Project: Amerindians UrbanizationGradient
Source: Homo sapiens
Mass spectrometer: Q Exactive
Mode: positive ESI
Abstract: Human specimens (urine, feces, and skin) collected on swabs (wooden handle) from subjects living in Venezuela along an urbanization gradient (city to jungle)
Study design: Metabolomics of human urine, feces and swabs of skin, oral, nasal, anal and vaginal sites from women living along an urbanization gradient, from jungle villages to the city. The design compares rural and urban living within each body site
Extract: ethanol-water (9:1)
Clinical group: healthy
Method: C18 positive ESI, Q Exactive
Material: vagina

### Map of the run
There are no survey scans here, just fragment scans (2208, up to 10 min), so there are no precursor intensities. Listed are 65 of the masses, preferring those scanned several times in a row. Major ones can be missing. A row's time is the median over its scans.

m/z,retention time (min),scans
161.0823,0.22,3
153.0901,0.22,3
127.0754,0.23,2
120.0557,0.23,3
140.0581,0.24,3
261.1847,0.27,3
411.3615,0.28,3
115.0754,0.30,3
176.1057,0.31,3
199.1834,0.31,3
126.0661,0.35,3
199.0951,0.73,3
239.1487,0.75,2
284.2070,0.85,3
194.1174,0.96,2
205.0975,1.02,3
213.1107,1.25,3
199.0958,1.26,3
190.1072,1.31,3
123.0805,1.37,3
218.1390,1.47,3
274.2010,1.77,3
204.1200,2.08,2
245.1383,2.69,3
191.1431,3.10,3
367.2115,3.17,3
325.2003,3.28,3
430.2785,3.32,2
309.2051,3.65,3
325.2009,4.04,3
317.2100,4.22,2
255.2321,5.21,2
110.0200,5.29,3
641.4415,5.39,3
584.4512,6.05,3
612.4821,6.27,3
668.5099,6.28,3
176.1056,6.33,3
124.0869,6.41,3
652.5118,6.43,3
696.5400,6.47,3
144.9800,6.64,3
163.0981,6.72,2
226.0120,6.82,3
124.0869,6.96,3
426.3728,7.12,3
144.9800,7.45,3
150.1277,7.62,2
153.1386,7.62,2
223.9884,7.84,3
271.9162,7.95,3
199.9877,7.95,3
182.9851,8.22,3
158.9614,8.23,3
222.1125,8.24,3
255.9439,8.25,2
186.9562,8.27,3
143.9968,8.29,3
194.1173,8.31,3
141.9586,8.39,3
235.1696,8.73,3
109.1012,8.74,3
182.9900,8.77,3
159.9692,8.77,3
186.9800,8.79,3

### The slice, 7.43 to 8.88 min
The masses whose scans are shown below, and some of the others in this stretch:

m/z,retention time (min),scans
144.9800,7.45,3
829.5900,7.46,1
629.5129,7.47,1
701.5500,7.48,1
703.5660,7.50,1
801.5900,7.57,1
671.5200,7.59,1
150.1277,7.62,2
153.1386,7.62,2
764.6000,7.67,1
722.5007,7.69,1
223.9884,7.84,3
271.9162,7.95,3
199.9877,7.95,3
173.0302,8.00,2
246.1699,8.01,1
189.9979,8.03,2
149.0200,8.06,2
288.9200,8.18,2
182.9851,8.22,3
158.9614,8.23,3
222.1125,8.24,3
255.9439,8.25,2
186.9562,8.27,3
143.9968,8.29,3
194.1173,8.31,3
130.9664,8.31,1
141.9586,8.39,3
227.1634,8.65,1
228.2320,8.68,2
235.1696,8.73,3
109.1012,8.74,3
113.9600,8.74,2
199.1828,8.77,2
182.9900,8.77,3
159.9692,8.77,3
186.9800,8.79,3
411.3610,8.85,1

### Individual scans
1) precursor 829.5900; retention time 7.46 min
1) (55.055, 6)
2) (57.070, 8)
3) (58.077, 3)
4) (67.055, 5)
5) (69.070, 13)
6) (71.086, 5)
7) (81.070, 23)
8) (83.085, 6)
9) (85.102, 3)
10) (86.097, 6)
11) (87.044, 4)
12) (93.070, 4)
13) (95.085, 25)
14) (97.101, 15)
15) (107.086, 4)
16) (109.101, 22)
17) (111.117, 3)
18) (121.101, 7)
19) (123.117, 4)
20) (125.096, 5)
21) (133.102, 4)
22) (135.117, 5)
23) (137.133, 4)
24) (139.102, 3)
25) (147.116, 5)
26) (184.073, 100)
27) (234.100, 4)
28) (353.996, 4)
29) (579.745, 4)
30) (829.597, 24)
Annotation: Low-mass fragments fit 109.101 C8H13+, 97.101 C7H13+, 95.085 C7H11+, 86.097 C5H12N+, 83.085 C6H11+, 81.070 C6H9+, 71.086 C5H11+, 69.070 C5H9+, 67.055 C5H7+, 57.070 C4H9+, 55.055 C4H7+. No confident formula. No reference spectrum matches.

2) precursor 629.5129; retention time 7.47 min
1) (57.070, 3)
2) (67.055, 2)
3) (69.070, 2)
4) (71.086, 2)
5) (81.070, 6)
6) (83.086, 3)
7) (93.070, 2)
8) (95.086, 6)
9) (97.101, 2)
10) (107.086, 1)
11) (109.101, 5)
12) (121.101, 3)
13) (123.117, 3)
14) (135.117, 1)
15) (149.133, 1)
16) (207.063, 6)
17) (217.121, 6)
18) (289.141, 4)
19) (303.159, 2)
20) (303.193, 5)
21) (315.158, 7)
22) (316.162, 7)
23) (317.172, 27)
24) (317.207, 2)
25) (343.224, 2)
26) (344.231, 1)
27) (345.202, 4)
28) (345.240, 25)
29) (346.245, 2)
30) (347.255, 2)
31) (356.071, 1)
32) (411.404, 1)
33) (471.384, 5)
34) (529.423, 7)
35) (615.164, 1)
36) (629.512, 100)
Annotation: Ion formula probably C40H69O5+. This scan alone may not settle the call.

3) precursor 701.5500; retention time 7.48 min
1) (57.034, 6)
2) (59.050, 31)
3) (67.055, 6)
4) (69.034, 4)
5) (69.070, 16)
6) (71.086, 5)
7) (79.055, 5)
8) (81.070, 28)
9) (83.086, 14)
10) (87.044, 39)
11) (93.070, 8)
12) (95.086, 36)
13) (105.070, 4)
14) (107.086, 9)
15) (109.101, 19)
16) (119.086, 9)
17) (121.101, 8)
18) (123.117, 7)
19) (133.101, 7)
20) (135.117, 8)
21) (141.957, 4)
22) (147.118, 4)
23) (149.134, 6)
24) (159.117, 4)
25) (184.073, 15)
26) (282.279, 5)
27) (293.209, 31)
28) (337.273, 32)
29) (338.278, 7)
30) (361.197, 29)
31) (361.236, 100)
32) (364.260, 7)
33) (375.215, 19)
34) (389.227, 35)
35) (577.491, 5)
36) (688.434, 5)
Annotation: Low-mass fragments fit 149.134 C11H17+, 123.117 C9H15+, 119.086 C9H11+, 109.101 C8H13+, 107.086 C8H11+, 95.086 C7H11+, 93.070 C7H9+, 87.044 C4H7O2+, 83.086 C6H11+, 81.070 C6H9+, 69.070 C5H9+, 67.055 C5H7+, 59.050 C3H7O+, 57.034 C3H5O+. No confident formula. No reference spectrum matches.

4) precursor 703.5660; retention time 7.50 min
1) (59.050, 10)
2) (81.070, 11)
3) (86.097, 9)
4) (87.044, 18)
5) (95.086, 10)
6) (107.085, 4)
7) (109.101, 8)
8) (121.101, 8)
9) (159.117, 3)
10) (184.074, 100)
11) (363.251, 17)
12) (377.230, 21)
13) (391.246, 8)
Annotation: Low-mass fragments fit 109.101 C8H13+, 95.086 C7H11+, 87.044 C4H7O2+, 86.097 C5H12N+, 81.070 C6H9+, 59.050 C3H7O+. No confident formula. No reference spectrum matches.

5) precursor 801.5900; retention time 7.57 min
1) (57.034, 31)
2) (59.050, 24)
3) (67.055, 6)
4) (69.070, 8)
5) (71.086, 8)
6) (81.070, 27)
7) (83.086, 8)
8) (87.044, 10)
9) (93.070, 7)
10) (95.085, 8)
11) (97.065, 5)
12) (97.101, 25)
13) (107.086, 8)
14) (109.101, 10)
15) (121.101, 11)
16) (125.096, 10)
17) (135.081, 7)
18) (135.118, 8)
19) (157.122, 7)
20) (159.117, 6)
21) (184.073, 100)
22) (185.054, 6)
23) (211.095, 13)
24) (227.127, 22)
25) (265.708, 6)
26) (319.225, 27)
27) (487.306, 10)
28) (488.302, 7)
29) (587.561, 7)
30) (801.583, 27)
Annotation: Low-mass fragments fit 159.117 C12H15+, 135.081 C9H11O+, 109.101 C8H13+, 107.086 C8H11+, 97.101 C7H13+, 95.085 C7H11+, 93.070 C7H9+, 87.044 C4H7O2+, 83.086 C6H11+, 81.070 C6H9+, 71.086 C5H11+, 69.070 C5H9+, 67.055 C5H7+, 59.050 C3H7O+, 57.034 C3H5O+. No confident formula. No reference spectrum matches.

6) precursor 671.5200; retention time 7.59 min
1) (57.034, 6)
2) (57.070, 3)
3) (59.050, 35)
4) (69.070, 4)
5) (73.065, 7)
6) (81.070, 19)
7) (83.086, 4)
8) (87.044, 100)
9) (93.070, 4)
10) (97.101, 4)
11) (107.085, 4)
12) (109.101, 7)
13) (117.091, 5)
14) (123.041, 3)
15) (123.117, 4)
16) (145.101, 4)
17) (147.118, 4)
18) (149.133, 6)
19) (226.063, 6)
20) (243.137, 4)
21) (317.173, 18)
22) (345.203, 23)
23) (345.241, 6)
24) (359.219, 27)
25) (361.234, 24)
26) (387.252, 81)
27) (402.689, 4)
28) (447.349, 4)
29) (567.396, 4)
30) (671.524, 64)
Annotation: Low-mass fragments fit 149.133 C11H17+, 109.101 C8H13+, 87.044 C4H7O2+, 81.070 C6H9+, 59.050 C3H7O+, 57.034 C3H5O+. Tentative formulas, best first: C37H71N2O8+, score 0.13. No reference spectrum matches.

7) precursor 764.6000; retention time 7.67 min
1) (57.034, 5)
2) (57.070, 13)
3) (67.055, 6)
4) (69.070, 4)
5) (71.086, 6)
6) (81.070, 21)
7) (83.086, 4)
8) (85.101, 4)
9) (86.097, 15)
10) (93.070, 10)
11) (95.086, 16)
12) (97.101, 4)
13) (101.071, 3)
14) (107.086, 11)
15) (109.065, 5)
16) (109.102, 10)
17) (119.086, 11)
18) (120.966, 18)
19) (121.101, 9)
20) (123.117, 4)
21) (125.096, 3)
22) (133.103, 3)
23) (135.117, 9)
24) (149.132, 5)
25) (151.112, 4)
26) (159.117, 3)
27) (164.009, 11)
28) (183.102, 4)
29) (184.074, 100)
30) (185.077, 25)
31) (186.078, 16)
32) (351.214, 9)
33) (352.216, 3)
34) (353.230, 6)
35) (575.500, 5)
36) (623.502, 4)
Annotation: Low-mass fragments fit 149.132 C11H17+, 119.086 C9H11+, 109.102 C8H13+, 107.086 C8H11+, 95.086 C7H11+, 93.070 C7H9+, 86.097 C5H12N+, 81.070 C6H9+, 71.086 C5H11+, 67.055 C5H7+, 57.070 C4H9+. No confident formula. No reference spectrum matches.

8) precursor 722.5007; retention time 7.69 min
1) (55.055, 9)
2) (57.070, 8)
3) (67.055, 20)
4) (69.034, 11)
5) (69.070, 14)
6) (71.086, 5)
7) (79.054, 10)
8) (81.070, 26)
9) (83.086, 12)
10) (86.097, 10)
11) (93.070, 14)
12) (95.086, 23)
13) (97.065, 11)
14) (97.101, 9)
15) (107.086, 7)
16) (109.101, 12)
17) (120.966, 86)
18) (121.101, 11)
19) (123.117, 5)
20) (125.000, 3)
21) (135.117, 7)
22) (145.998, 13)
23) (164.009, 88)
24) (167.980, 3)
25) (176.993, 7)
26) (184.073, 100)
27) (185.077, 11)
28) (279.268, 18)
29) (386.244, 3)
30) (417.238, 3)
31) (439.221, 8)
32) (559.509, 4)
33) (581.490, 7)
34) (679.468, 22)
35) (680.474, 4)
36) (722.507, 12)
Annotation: Low-mass fragments fit 109.101 C8H13+, 107.086 C8H11+, 97.101 C7H13+, 95.086 C7H11+, 93.070 C7H9+, 86.097 C5H12N+, 83.086 C6H11+, 81.070 C6H9+, 79.054 C6H7+, 71.086 C5H11+, 69.070 C5H9+, 67.055 C5H7+, 57.070 C4H9+, 55.055 C4H7+. No confident formula. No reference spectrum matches.

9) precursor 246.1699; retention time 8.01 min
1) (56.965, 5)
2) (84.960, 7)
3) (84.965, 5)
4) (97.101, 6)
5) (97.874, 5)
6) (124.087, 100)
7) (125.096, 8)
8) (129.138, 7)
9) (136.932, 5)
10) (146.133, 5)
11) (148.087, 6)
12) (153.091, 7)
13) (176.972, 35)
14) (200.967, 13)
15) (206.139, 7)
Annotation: Ion formula probably C12H24NO4+.

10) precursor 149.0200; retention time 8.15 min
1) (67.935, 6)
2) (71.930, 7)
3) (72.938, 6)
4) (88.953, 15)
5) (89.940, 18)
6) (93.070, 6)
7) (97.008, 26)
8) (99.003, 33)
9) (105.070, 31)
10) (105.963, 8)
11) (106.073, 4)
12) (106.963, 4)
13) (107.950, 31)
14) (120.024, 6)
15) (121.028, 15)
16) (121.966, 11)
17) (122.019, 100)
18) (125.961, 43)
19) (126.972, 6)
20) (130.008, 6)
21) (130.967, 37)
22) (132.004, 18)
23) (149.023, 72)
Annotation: No confident formula. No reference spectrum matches.

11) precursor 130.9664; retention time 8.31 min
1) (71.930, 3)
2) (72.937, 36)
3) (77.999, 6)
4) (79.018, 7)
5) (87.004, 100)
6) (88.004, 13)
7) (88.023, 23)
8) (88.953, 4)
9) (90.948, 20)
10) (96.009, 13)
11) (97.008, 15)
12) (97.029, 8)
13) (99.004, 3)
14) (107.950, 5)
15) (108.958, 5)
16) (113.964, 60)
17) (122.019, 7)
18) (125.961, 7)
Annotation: Probably not a sample metabolite as such: iron adduct ion, FeC2H5NO2+. Estimated probability 0.97.

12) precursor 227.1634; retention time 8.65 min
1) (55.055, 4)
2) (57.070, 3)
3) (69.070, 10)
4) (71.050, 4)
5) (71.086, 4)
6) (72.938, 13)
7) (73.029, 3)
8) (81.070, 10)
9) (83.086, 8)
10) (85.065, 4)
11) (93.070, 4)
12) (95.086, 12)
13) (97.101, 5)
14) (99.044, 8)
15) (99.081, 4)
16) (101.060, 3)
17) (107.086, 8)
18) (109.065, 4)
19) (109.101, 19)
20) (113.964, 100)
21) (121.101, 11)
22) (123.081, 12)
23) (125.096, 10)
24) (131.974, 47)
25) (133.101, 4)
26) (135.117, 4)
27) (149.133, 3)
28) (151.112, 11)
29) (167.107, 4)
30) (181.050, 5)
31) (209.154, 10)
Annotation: Ion formula probably C13H23O3+. Some main peaks are unassigned, so the spectrum may be mixed.

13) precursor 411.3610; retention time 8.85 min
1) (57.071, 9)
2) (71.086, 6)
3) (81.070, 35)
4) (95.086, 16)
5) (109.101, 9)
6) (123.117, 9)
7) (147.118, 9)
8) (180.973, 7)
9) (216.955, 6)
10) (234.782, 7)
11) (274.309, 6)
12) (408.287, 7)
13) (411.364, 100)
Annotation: Ion formula probably C29H47O+. Estimated probability 0.89.
Assigned peaks:
- m/z 57.071 C4H9+
- m/z 71.086 C5H11+
- m/z 81.070 C6H9+
- m/z 95.086 C7H11+
- m/z 109.101 C8H13+
- m/z 123.117 C9H15+
- m/z 147.118 C11H15+
- m/z 411.364 C29H47O+ (precursor)

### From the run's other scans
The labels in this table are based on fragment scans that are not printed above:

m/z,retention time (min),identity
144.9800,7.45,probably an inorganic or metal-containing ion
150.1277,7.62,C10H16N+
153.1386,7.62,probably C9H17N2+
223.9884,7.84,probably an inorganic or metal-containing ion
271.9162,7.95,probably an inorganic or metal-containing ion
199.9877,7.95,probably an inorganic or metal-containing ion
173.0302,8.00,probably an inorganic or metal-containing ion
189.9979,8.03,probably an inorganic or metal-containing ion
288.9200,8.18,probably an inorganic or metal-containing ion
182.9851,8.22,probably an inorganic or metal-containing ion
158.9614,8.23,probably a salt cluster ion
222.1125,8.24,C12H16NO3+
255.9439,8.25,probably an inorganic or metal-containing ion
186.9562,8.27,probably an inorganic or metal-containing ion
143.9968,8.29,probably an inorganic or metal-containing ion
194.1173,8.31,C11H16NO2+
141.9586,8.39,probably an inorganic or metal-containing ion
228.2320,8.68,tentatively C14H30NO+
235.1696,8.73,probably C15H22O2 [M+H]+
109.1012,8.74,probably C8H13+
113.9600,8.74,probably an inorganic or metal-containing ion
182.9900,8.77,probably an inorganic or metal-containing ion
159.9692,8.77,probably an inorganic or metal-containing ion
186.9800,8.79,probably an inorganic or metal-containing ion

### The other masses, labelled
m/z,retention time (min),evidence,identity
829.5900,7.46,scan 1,not assigned
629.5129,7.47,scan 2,tentatively C40H69O5+
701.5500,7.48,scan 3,not assigned
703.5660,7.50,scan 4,not assigned
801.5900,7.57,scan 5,not assigned
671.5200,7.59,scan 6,not assigned
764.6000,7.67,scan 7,not assigned
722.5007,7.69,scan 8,not assigned
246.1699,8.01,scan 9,tentatively C12H24NO4+
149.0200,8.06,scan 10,not assigned
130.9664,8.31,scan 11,probably an iron adduct ion
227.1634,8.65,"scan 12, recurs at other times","tentatively C13H23O3+ (the spectrum may be mixed) (perhaps background, or a peak's tail)"
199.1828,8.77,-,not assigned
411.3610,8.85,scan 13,tentatively C29H47O+